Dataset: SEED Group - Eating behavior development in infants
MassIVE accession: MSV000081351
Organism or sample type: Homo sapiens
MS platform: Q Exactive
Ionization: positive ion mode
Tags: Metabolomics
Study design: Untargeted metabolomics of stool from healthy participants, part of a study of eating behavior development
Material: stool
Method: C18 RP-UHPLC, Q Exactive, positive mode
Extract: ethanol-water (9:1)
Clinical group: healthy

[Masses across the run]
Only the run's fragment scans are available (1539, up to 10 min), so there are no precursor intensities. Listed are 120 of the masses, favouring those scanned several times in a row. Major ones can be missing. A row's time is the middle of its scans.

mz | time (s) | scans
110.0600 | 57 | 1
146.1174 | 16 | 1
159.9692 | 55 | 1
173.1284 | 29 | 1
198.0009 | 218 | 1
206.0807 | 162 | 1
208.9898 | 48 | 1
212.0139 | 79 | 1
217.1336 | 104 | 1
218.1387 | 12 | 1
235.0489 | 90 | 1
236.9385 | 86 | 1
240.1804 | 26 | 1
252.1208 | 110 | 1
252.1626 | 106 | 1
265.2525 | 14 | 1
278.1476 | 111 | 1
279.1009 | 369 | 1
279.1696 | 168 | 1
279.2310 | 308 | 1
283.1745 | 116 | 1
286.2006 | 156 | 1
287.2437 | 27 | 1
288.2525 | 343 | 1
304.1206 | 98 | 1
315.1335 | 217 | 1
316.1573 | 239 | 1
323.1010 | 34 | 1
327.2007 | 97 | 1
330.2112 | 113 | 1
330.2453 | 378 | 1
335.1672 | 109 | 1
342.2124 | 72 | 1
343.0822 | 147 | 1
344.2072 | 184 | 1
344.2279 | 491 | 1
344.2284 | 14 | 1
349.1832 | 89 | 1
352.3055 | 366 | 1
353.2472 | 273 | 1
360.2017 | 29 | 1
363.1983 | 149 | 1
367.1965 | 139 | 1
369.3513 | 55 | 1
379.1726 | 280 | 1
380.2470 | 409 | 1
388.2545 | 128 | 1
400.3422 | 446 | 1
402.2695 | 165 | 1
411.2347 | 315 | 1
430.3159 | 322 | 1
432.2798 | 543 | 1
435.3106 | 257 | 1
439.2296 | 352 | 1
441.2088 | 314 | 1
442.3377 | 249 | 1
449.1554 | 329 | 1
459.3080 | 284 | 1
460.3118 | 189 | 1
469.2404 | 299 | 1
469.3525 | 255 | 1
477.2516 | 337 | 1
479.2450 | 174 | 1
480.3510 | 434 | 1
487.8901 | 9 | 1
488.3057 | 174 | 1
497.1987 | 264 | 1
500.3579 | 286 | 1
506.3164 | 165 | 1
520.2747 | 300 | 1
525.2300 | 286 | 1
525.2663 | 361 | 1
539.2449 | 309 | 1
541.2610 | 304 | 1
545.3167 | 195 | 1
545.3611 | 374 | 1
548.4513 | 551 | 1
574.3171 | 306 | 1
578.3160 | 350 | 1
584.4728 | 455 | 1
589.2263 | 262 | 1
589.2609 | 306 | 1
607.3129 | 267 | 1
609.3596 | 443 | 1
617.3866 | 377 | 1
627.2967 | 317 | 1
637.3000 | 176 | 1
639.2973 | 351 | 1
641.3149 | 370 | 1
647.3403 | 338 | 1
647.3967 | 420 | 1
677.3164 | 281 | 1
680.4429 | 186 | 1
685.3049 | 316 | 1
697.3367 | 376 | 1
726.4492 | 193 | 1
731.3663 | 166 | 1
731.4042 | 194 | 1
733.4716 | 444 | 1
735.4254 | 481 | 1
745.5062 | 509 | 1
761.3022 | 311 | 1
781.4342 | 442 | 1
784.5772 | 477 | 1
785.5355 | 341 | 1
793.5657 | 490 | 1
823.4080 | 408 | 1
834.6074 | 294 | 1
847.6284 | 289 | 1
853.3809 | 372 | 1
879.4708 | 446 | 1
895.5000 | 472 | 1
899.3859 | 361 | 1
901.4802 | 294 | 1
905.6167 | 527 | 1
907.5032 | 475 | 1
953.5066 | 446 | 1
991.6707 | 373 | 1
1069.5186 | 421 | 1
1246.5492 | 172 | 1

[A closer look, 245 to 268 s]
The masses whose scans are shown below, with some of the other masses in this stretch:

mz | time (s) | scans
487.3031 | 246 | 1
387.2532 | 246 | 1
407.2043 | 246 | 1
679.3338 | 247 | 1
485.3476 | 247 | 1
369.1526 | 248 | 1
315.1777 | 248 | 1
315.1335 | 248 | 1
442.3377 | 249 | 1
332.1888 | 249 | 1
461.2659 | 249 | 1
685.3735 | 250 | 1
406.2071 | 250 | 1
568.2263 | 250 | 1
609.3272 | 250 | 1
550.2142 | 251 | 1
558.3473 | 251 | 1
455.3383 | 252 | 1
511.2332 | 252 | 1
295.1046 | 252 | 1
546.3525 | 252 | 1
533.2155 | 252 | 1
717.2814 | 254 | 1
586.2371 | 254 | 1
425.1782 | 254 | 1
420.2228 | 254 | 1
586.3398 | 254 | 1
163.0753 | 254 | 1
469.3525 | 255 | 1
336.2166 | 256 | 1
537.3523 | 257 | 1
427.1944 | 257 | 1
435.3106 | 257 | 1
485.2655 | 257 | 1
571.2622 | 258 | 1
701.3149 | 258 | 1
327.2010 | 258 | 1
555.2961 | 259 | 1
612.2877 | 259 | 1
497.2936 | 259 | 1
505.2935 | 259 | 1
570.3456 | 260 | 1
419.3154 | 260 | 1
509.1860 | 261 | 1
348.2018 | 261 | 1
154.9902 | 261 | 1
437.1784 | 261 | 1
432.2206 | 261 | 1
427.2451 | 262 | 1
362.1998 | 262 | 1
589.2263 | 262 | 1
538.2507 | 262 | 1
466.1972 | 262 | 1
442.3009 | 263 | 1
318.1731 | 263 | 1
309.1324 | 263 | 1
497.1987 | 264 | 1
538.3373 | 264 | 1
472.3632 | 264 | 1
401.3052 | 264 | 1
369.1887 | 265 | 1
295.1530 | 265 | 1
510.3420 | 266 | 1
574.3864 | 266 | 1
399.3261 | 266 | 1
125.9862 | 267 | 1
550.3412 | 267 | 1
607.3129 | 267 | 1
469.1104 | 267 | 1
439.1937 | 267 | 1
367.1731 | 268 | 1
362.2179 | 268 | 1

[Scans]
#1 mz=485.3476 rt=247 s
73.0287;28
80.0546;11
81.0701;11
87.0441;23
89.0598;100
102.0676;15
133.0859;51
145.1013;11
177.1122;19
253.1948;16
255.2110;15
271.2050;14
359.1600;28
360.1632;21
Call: Low-mass fragments fit 145.1013 C11H13+, 89.0598 C4H9O2+, 87.0441 C4H7O2+, 81.0701 C6H9+, 73.0287 C3H5O2+. Possible markers: 89.0598 (polyethylene glycol unit). Candidate ion formulas, none certain: C27H49O7+, score 0.40.

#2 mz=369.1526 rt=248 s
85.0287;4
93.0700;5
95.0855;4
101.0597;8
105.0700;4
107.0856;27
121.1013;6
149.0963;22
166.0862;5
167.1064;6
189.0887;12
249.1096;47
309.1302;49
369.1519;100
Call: Ion C16H26NaO8+, likely [M+Na]+ of C16H26O8; structure open. Estimated probability 0.95.
Assigned peaks: m/z 85.0287 C4H5O2+ | m/z 93.0700 C7H9+ | m/z 95.0855 C7H11+ | m/z 101.0597 C5H9O2+ | m/z 105.0700 C8H9+ | m/z 107.0856 C8H11+ | m/z 121.1013 C9H13+ | m/z 149.0963 C10H13O+ | m/z 167.1064 C10H15O2+ | m/z 189.0887 C10H14NaO2+ | m/z 249.1096 C12H18NaO4+ | m/z 309.1302 C14H22NaO6+ (C2H4O2 lost) | m/z 369.1519 C16H26NaO8+ (precursor)

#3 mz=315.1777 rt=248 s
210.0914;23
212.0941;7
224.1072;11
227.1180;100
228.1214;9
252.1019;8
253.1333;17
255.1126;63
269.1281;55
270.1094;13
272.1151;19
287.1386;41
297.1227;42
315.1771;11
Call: Tentative composition C14H28NaO6+. This ion alone may not settle the call. Much of the strong signal is not assigned to this ion.

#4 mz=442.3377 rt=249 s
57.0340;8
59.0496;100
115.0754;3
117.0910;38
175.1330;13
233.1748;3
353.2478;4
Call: [M+NH4]+ of C21H44O8, probably PPG (7), CC(O)COC(C)COC(C)COC(C)COC(C)COC(C)COC(C)CO. Estimated probability 0.86.
Assigned peaks: m/z 57.0340 C3H5O+ | m/z 59.0496 C3H7O+ | m/z 117.0910 C6H13O2+ | m/z 175.1330 C9H19O3+
Candidates for C21H44O8 [M+NH4]+, with the chance of each: PPG (7), CC(O)COC(C)COC(C)COC(C)COC(C)COC(C)COC(C)CO, p=0.86 | CC(O)COCC(C)OCC(C)OCC(C)OCC(C)OCC(C)OCC(C)O, p=0.03 | something else, p=0.11

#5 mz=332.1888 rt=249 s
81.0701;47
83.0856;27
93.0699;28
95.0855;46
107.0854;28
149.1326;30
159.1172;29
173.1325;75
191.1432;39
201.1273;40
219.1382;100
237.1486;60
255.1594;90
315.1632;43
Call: Composition C16H30NO4S+; not identified further. Estimated probability 0.90.
Assigned peaks: m/z 81.0701 C6H9+ | m/z 83.0856 C6H11+ | m/z 93.0699 C7H9+ | m/z 95.0855 C7H11+ | m/z 107.0854 C8H11+ | m/z 149.1326 C11H17+ | m/z 159.1172 C12H15+ | m/z 173.1325 C13H17+ | m/z 191.1432 C13H19O+ | m/z 201.1273 C14H17O+ | m/z 219.1382 C14H19O2+ | m/z 237.1486 C14H21O3+ | m/z 255.1594 C14H23O4+ (C2H7NS lost) | m/z 315.1632 C16H27O4S+ (NH3 lost)

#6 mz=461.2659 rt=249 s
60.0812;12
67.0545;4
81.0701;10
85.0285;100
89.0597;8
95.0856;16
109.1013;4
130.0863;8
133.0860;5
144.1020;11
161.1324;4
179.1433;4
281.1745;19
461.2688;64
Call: Low-mass fragments fit 144.1020 C7H14NO2+, 130.0863 C6H12NO2+, 95.0856 C7H11+, 89.0597 C4H9O2+, 85.0285 C4H5O2+, 81.0701 C6H9+, 60.0812 C3H10N+. Possible markers: 85.0285 (the acylcarnitine marker).

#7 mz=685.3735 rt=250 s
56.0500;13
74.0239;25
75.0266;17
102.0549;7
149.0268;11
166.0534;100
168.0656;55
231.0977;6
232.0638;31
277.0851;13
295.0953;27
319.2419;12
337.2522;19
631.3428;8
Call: Low-mass fragments fit 168.0656 C8H10NO3+, 102.0549 C4H8NO2+, 74.0239 C2H4NO2+, 56.0500 C3H6N+.

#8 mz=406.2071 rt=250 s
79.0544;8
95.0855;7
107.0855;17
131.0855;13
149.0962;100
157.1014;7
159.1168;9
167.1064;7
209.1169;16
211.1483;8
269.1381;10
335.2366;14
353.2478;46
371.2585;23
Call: Ion C18H32NO9+, likely [M+NH4]+ of C18H28O9; structure open. Estimated probability 0.99.
Assigned peaks: m/z 79.0544 C6H7+ | m/z 95.0855 C7H11+ | m/z 107.0855 C8H11+ | m/z 131.0855 C10H11+ | m/z 149.0962 C10H13O+ | m/z 157.1014 C12H13+ | m/z 159.1168 C12H15+ | m/z 167.1064 C10H15O2+ | m/z 209.1169 C12H17O3+ | m/z 211.1483 C16H19+ | m/z 269.1381 C14H21O5+

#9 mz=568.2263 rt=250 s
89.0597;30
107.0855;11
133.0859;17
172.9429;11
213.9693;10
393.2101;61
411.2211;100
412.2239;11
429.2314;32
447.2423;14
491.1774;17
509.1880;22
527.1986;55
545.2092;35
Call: Low-mass fragments fit 107.0855 C8H11+, 89.0597 C4H9O2+. Possible markers: 89.0597 (polyethylene glycol unit).

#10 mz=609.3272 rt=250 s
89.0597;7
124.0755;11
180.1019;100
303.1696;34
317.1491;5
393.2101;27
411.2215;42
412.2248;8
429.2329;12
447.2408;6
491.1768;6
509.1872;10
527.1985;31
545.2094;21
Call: Ion C33H45N4O7+, likely [M+H]+ of C33H44N4O7; structure open. Estimated probability 0.81. Likely class: Tetrapyrroles and derivatives. A better scan would help confirm this.
Assigned peaks: m/z 124.0755 C7H10NO+ | m/z 180.1019 C10H14NO2+ | m/z 303.1696 C17H23N2O3+ | m/z 317.1491 C17H21N2O4+
Candidates for C33H44N4O7 [M+H]+, with the chance of each: CCC1=C(C)C(Cc2[nH]c(Cc3[nH]c(CC4NC(=O)C(C)=C4CCO)c(C)c3CCC(=O)O)c(CCC(=O)O)c2C)NC1=O, p=0.25 | CC=C1C(=O)NC(Cc2[nH]c(Cc3[nH]c(=CC4NC(=O)C(C)C4CC)c(=CO)c3CCC(=O)O)c(CCC(=O)O)c2C)C1C, p=0.03 | CCC1C(=O)NC(Cc2[nH]c(Cc3[nH]c(C=C4NC(=O)C(C)C4CC)c(C)c3CCC(=O)O)c(CCC(=O)O)c2C)C1=CO, p=0.03 | something else, p=0.69

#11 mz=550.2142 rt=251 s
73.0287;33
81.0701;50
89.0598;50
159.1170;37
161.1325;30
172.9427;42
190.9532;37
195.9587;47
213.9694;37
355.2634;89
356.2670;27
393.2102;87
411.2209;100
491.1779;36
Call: Low-mass fragments fit 161.1325 C12H17+, 159.1170 C12H15+, 89.0598 C4H9O2+, 81.0701 C6H9+, 73.0287 C3H5O2+. Possible markers: 89.0598 (polyethylene glycol unit).

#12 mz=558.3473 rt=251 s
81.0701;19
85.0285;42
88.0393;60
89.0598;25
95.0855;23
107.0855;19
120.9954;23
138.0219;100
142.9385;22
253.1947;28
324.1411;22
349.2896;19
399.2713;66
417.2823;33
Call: Tentative composition C25H52NO12+. A better scan would help confirm this. Estimated probability 0.87.
Assigned peaks: m/z 81.0701 C6H9+ | m/z 85.0285 C4H5O2+ | m/z 89.0598 C4H9O2+ | m/z 95.0855 C7H11+ | m/z 107.0855 C8H11+ | m/z 253.1947 C19H25+

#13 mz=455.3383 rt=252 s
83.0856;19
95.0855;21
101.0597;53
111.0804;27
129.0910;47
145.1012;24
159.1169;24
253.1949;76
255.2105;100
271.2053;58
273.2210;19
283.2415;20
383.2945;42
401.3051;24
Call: Low-mass fragments fit 159.1169 C12H15+, 145.1012 C11H13+, 129.0910 C7H13O2+, 111.0804 C7H11O+, 101.0597 C5H9O2+, 95.0855 C7H11+, 83.0856 C6H11+. Candidate ion formulas, none certain: C27H43N4O2+, score 0.20. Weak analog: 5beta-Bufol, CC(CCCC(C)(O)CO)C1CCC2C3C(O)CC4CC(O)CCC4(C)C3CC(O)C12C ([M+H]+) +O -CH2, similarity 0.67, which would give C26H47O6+.

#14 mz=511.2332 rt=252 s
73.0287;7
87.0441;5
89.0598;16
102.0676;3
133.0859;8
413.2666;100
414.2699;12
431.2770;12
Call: Ion C24H40NaO8S+, likely [M+Na]+ of C24H40O8S; structure open. Estimated probability 0.74.
Assigned peaks: m/z 73.0287 C3H5O2+ | m/z 87.0441 C4H7O2+ | m/z 89.0598 C4H9O2+ | m/z 413.2666 C24H38NaO4+ (H2O4S lost) | m/z 431.2770 C24H40NaO5+ (SO3 lost)

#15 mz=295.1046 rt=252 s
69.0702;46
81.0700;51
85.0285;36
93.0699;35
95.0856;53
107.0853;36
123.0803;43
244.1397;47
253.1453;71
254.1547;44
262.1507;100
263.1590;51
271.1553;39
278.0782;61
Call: Tentative composition C15H16N2NaO3+. This ion alone may not settle the call.

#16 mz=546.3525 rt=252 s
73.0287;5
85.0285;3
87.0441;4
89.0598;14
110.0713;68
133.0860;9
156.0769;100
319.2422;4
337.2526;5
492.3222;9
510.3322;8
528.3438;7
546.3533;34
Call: Ion C30H48N3O6+, likely [M+H]+ of C30H47N3O6; structure open. Estimated probability 0.96. Likely class: Steroids and steroid derivatives.
Assigned peaks: m/z 73.0287 C3H5O2+ | m/z 87.0441 C4H7O2+ | m/z 110.0713 C5H8N3+ | m/z 156.0769 C6H10N3O2+ | m/z 337.2526 C24H33O+ | m/z 492.3222 C30H42N3O3+ (3 H2O lost) | m/z 510.3322 C30H44N3O4+ (2 H2O lost) | m/z 528.3438 C30H46N3O5+ (H2O lost) | m/z 546.3533 C30H48N3O6+ (precursor)
Candidates for C30H47N3O6 [M+H]+, with the chance of each: His-CA, CC(CCC(=O)NC(Cc1cnc[nH]1)C(=O)O)C1CCC2C3C(O)CC4CC(O)CCC4(C)C3CC(O)C12C, p=0.14 | His-bMCA, CC(CCC(=O)NC(Cc1cnc[nH]1)C(=O)O)C1CCC2C3C(O)C(O)C4CC(O)CCC4(C)C3CCC12C (in silico), p=0.08 | something else, p=0.78

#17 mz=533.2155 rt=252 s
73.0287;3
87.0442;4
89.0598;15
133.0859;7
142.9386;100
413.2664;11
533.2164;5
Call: Appears at about the same time as scan 14, and the two masses fit one molecule, C24H40O8S, as [M+Na]+ there and [M+2Na-H]+ here. Without that clue: Low-mass fragments fit 89.0598 C4H9O2+. Candidate ion formulas, none certain: C25H42O6PS2+, score 0.83. Top candidate: [M+H]+ of C25H41O6PS2.

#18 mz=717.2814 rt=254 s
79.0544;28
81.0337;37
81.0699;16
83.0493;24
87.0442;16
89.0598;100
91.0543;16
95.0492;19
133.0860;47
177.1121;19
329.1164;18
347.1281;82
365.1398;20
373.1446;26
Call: Candidate ion formulas, none certain: C29H49O20+, score 0.81; C30H45N4O16+, score 0.16. Top candidate: [M+H]+ of C29H48O20. Assuming C29H49O20+: assigned ions: 373.1446 C24H21O4+, 365.1398 C22H21O5+, 347.1281 C22H19O4+, 329.1164 C22H17O3+, 177.1121 C8H17O4+, 95.0492 C6H7O+, 91.0543 C7H7+, 89.0598 C4H9O2+, 87.0442 C4H7O2+, 83.0493 C5H7O+, 81.0699 C6H9+, 81.0337 C5H5O+, 79.0544 C6H7+.

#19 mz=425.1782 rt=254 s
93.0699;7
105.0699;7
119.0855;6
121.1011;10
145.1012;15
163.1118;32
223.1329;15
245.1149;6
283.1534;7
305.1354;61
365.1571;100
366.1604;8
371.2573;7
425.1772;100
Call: Ion C19H30NaO9+, likely [M+Na]+ of C19H30O9; structure open. Estimated probability 0.97.
Assigned peaks: m/z 93.0699 C7H9+ | m/z 105.0699 C8H9+ | m/z 119.0855 C9H11+ | m/z 121.1011 C9H13+ | m/z 145.1012 C11H13+ | m/z 163.1118 C11H15O+ | m/z 223.1329 C13H19O3+ | m/z 245.1149 C13H18NaO3+ | m/z 283.1534 C15H23O5+ | m/z 305.1354 C15H22NaO5+ | m/z 365.1571 C17H26NaO7+ (C2H4O2 lost) | m/z 425.1772 C19H30NaO9+ (precursor)
Candidates for C19H30O9 [M+Na]+, with the chance of each: CCC(OC(C)=O)C(C)C1OC(OC(C)=O)(C(=O)OC)CC(OC(C)=O)C1C, p=0.07 | CC(=O)OCC(OC(C)=O)C(OC(C)=O)C1OC(C)(C)CC(OC(C)=O)C1C, p=0.05 | CCC(OC(C)=O)C(OC(C)=O)C1OC(C)(C(=O)OC)CC(OC(C)=O)C1C, p=0.04 | CCC(OC(C)=O)C(OC(C)=O)C1OC(OC(C)=O)(C(=O)OC)CC(C)C1C, p=0.04 | something else, p=0.80

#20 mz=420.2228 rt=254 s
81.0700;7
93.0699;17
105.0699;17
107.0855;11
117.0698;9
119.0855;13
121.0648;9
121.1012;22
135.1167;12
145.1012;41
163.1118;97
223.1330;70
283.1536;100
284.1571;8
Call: Appears at about the same time as scan 19, and the two masses fit one molecule, C19H30O9, as [M+Na]+ there and [M+NH4]+ here. The ion is then C19H34NO9+.
Assigned peaks: m/z 81.0700 C6H9+ | m/z 93.0699 C7H9+ | m/z 105.0699 C8H9+ | m/z 107.0855 C8H11+ | m/z 117.0698 C9H9+ | m/z 119.0855 C9H11+ | m/z 121.0648 C8H9O+ | m/z 121.1012 C9H13+ | m/z 135.1167 C10H15+ | m/z 145.1012 C11H13+ | m/z 163.1118 C11H15O+ | m/z 223.1330 C13H19O3+ | m/z 283.1536 C15H23O5+
Candidates for C19H30O9 [M+NH4]+, with the chance of each: CC(=O)OCC(OC(C)=O)C(OC(C)=O)C1OC(C)(C)CC(OC(C)=O)C1C, p=0.07 | CCC(OC(C)=O)C(C)C1OC(OC(C)=O)(C(=O)OC)CC(OC(C)=O)C1C, p=0.03 | something else, p=0.90

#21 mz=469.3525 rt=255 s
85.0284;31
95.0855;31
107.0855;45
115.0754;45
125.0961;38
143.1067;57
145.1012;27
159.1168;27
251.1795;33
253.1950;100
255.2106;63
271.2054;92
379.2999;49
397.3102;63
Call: Ion C27H49O6+, likely [M+H]+ of C27H48O6; structure open. Estimated probability 0.99.
Assigned peaks: m/z 85.0284 C4H5O2+ | m/z 95.0855 C7H11+ | m/z 107.0855 C8H11+ | m/z 115.0754 C6H11O2+ | m/z 125.0961 C8H13O+ | m/z 143.1067 C8H15O2+ | m/z 145.1012 C11H13+ | m/z 159.1168 C12H15+ | m/z 251.1795 C19H23+ | m/z 253.1950 C19H25+ | m/z 255.2106 C19H27+ | m/z 379.2999 C27H39O+ | m/z 397.3102 C27H41O2+

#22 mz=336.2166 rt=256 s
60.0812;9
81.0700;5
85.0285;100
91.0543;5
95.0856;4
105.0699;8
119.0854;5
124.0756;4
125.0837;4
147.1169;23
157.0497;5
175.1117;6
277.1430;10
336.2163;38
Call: Composition C19H30NO4+; not identified further. Estimated probability 1.00.
Assigned peaks: m/z 60.0812 C3H10N+ | m/z 81.0700 C6H9+ | m/z 85.0285 C4H5O2+ | m/z 91.0543 C7H7+ | m/z 95.0856 C7H11+ | m/z 105.0699 C8H9+ | m/z 119.0854 C9H11+ | m/z 124.0756 C7H10NO+ | m/z 147.1169 C11H15+ | m/z 157.0497 C7H9O4+ | m/z 175.1117 C12H15O+ | m/z 277.1430 C16H21O4+ (C3H9N lost) | m/z 336.2163 C19H30NO4+ (precursor)

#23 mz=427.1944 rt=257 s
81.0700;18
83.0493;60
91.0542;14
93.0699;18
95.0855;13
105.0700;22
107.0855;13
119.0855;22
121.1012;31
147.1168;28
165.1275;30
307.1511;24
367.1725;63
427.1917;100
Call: Ion C19H32NaO9+, likely [M+Na]+ of C19H32O9; structure open. Estimated probability 0.97. Likely class: Carboxylic acids and derivatives.
Assigned peaks: m/z 81.0700 C6H9+ | m/z 83.0493 C5H7O+ | m/z 91.0542 C7H7+ | m/z 93.0699 C7H9+ | m/z 95.0855 C7H11+ | m/z 105.0700 C8H9+ | m/z 107.0855 C8H11+ | m/z 119.0855 C9H11+ | m/z 121.1012 C9H13+ | m/z 147.1168 C11H15+ | m/z 165.1275 C11H17O+ | m/z 307.1511 C15H24NaO5+ | m/z 367.1725 C17H28NaO7+ (C2H4O2 lost) | m/z 427.1917 C19H32NaO9+ (precursor)

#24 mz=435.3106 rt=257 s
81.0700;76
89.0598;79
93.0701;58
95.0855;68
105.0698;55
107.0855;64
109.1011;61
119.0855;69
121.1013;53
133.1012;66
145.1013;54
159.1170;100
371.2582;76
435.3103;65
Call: Composition C26H43O5+; not identified further. Estimated probability 0.95.
Assigned peaks: m/z 81.0700 C6H9+ | m/z 93.0701 C7H9+ | m/z 95.0855 C7H11+ | m/z 105.0698 C8H9+ | m/z 107.0855 C8H11+ | m/z 109.1011 C8H13+ | m/z 119.0855 C9H11+ | m/z 121.1013 C9H13+ | m/z 145.1013 C11H13+ | m/z 159.1170 C12H15+ | m/z 371.2582 C24H35O3+ | m/z 435.3103 C26H43O5+ (precursor)
Candidates for C26H42O5 [M+H]+, with the chance of each: CC(CC=CCC(=O)O)C1CCC2C3C(O)CC4CC(O)CCC4(C)C3CC(O)C12C, p=0.07 | CC(C(=O)OCC=CCO)C1CCC2C3C(O)CC4CC(O)CCC4(C)C3CCC12C, p=0.04 | something else, p=0.89

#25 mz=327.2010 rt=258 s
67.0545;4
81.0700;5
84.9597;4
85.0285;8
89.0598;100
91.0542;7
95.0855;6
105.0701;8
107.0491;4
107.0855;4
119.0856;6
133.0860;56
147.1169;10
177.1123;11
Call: heptaethylene glycol, OCCOCCOCCOCCOCCOCCOCCO or a close isomer (C14H30O8, [M+H]+). Estimated probability 0.91. Likely class: Organooxygen compounds.
Assigned peaks: m/z 67.0545 C5H7+ | m/z 81.0700 C6H9+ | m/z 85.0285 C4H5O2+ | m/z 89.0598 C4H9O2+ | m/z 91.0542 C7H7+ | m/z 95.0855 C7H11+ | m/z 105.0701 C8H9+ | m/z 107.0491 C7H7O+ | m/z 119.0856 C9H11+ | m/z 147.1169 C11H15+ | m/z 177.1123 C8H17O4+
Candidates for C14H30O8 [M+H]+, with the chance of each: heptaethylene glycol, OCCOCCOCCOCCOCCOCCOCCO, p=0.46 | something else, p=0.54

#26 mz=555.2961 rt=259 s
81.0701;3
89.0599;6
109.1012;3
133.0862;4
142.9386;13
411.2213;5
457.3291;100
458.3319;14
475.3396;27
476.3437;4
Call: Ion C27H48NaO8S+, likely [M+Na]+ of C27H48O8S; structure open. Estimated probability 0.95.
Assigned peaks: m/z 411.2213 C22H35O5S+ | m/z 457.3291 C27H46NaO4+ (H2O4S lost) | m/z 475.3396 C27H48NaO5+ (SO3 lost)

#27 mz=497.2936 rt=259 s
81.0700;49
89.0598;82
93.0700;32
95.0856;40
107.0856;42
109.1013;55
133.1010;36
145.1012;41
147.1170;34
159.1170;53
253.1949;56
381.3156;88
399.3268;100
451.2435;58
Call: Composition C27H45O6S+; not identified further. Estimated probability 0.95. Likely class: Steroids and steroid derivatives.
Assigned peaks: m/z 81.0700 C6H9+ | m/z 93.0700 C7H9+ | m/z 95.0856 C7H11+ | m/z 107.0856 C8H11+ | m/z 109.1013 C8H13+ | m/z 145.1012 C11H13+ | m/z 147.1170 C11H15+ | m/z 159.1170 C12H15+ | m/z 253.1949 C19H25+ | m/z 399.3268 C27H43O2+ (H2O4S lost)

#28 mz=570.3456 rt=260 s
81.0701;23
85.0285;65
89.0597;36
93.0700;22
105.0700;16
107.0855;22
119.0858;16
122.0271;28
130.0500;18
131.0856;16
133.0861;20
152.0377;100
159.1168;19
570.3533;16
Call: Candidate ion formulas, none certain: C30H52NO7S+, score 0.86. Top candidate: [M+H]+ of C30H51NO7S. Assuming C30H52NO7S+: assigned ions: 159.1168 C12H15+, 152.0377 C4H10NO3S+, 131.0856 C10H11+, 130.0500 C5H8NO3+, 122.0271 C3H8NO2S+, 119.0858 C9H11+, 107.0855 C8H11+, 105.0700 C8H9+, 93.0700 C7H9+, 85.0285 C4H5O2+, 81.0701 C6H9+.

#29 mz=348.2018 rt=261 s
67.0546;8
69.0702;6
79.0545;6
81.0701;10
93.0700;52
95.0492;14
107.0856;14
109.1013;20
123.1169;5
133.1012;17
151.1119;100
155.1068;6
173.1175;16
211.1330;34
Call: Ion C16H30NO7+, likely [M+NH4]+ of C16H26O7; structure open. Estimated probability 0.98.
Assigned peaks: m/z 67.0546 C5H7+ | m/z 69.0702 C5H9+ | m/z 79.0545 C6H7+ | m/z 81.0701 C6H9+ | m/z 93.0700 C7H9+ | m/z 95.0492 C6H7O+ | m/z 107.0856 C8H11+ | m/z 109.1013 C8H13+ | m/z 123.1169 C9H15+ | m/z 151.1119 C10H15O+ | m/z 155.1068 C9H15O2+ | m/z 173.1175 C9H17O3+ | m/z 211.1330 C12H19O3+

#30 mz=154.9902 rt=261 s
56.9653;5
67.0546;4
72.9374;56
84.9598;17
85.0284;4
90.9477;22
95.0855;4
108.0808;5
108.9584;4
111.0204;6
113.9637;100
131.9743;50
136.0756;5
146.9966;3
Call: Reads as inorganic or metal-containing ion. Estimated probability 0.80.

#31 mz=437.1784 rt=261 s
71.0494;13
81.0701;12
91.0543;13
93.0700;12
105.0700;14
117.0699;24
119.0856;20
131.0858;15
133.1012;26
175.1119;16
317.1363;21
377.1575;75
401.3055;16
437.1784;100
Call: Ion C20H30NaO9+, likely [M+Na]+ of C20H30O9; structure open. Estimated probability 0.94.
Assigned peaks: m/z 71.0494 C4H7O+ | m/z 81.0701 C6H9+ | m/z 91.0543 C7H7+ | m/z 93.0700 C7H9+ | m/z 105.0700 C8H9+ | m/z 117.0699 C9H9+ | m/z 119.0856 C9H11+ | m/z 131.0858 C10H11+ | m/z 175.1119 C12H15O+ | m/z 317.1363 C16H22NaO5+ | m/z 377.1575 C18H26NaO7+ (C2H4O2 lost) | m/z 437.1784 C20H30NaO9+ (precursor)

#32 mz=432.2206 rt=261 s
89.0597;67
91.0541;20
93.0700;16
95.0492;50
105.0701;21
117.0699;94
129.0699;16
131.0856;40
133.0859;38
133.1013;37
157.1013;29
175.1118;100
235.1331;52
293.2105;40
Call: Ion C20H34NO9+, likely [M+NH4]+ of C20H30O9; structure open. Estimated probability 0.98.
Assigned peaks: m/z 89.0597 C4H9O2+ | m/z 91.0541 C7H7+ | m/z 93.0700 C7H9+ | m/z 95.0492 C6H7O+ | m/z 105.0701 C8H9+ | m/z 117.0699 C9H9+ | m/z 129.0699 C10H9+ | m/z 131.0856 C10H11+ | m/z 157.1013 C12H13+ | m/z 175.1118 C12H15O+ | m/z 235.1331 C14H19O3+ | m/z 293.2105 C18H29O3+

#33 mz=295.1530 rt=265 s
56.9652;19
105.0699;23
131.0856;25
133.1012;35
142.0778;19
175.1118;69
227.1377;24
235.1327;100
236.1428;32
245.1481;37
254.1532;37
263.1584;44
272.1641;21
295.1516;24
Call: Ion C16H23O5+, likely [M+H]+ of C16H22O5; structure open. Estimated probability 0.93.
Assigned peaks: m/z 105.0699 C8H9+ | m/z 131.0856 C10H11+ | m/z 142.0778 C11H10+• | m/z 175.1118 C12H15O+ | m/z 235.1327 C14H19O3+ (C2H4O2 lost) | m/z 295.1516 C16H23O5+ (precursor)

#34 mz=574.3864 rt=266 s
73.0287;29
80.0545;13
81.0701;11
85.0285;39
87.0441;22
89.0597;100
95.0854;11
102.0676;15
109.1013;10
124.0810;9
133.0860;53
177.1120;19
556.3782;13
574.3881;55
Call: Candidate ion formulas, none certain: C30H57NO7P+, score 0.79. Top candidate: [M+H]+ of C30H56NO7P. Assuming C30H57NO7P+: assigned product ions: 556.3782 C30H55NO6P+, 109.1013 C8H13+, 95.0854 C7H11+, 87.0441 C4H7O2+, 85.0285 C4H5O2+, 81.0701 C6H9+, 73.0287 C3H5O2+.

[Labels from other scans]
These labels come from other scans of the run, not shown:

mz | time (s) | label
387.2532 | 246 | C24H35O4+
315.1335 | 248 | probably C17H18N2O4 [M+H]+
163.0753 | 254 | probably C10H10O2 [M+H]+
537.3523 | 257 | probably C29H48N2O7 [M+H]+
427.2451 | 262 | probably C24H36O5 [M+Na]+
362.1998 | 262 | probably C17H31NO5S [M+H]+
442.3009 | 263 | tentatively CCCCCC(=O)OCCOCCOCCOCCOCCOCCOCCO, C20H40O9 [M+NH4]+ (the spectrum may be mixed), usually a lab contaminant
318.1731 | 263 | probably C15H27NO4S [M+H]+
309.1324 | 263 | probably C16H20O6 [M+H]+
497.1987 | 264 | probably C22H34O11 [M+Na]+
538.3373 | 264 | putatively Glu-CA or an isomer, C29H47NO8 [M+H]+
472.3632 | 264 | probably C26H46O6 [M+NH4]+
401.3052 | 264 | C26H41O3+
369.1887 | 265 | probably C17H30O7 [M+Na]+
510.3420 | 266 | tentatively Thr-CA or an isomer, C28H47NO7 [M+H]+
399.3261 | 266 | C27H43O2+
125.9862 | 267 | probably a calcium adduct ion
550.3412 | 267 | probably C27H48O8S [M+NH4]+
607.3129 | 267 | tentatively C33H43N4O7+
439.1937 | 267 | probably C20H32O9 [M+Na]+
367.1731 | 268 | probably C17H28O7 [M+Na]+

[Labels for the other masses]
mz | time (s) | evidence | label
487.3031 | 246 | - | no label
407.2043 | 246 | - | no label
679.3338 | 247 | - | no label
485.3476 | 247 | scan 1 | no label
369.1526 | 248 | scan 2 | probably C16H26O8 [M+Na]+
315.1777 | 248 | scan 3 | tentatively C14H28NaO6+ (the spectrum may be mixed)
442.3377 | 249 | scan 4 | likely PPG (7), C21H44O8 [M+NH4]+, usually a lab contaminant
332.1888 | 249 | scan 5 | C16H30NO4S+
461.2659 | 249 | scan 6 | no label
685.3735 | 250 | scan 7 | no label
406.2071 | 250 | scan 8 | probably C18H28O9 [M+NH4]+
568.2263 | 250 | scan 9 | no label
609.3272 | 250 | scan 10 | probably C33H44N4O7 [M+H]+
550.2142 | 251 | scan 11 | no label
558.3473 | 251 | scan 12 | tentatively C25H52NO12+
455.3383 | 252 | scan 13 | no label
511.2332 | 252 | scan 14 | probably C24H40O8S [M+Na]+
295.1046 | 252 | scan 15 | tentatively C15H16N2NaO3+
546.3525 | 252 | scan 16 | probably C30H47N3O6 [M+H]+
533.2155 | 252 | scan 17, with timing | probably [M+2Na-H]+ of the molecule that gives 511.2332 (C24H40O8S)
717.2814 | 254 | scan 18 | no label
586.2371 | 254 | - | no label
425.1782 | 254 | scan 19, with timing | probably [M+Na]+ of the molecule that gives 420.2228 (C19H30O9)
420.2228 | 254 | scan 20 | probably C19H30O9 [M+NH4]+
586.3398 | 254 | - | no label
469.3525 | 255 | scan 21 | probably C27H48O6 [M+H]+
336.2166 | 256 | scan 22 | C19H30NO4+
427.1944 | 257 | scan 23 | probably C19H32O9 [M+Na]+
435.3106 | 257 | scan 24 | C26H43O5+
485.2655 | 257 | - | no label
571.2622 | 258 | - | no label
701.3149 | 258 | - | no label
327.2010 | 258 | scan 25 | heptaethylene glycol or an isomer, C14H30O8 [M+H]+, usually a lab contaminant
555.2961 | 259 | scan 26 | probably C27H48O8S [M+Na]+
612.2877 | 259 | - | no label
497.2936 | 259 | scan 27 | C27H45O6S+
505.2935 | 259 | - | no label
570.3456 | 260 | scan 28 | no label
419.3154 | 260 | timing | probably [M+H-2H2O]+ of the molecule that gives 472.3632 (C26H46O6)
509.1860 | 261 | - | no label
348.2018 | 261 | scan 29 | probably C16H26O7 [M+NH4]+
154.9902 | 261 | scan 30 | probably an inorganic or metal-containing ion
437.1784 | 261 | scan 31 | probably C20H30O9 [M+Na]+
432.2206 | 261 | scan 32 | probably C20H30O9 [M+NH4]+
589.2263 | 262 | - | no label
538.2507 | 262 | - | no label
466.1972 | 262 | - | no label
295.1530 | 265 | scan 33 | probably C16H22O5 [M+H]+
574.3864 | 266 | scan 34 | no label
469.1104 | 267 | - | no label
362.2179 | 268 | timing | probably [M+NH4]+ of the molecule that gives 367.1731 (C17H28O7)

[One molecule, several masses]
- At 252 s, 2 masses probably come from one molecule, C24H40O8S: 511.2332 [M+Na]+ and 533.2155 [M+2Na-H]+.
- At 254 s, 2 masses probably come from one molecule, C19H30O9: 420.2228 [M+NH4]+ and 425.1782 [M+Na]+.
- At 264 s, 2 masses probably come from one molecule, C26H46O6: 472.3632 [M+NH4]+ and 419.3154 [M+H-2H2O]+.
- At 268 s, 2 masses probably come from one molecule, C17H28O7: 367.1731 [M+Na]+ and 362.2179 [M+NH4]+.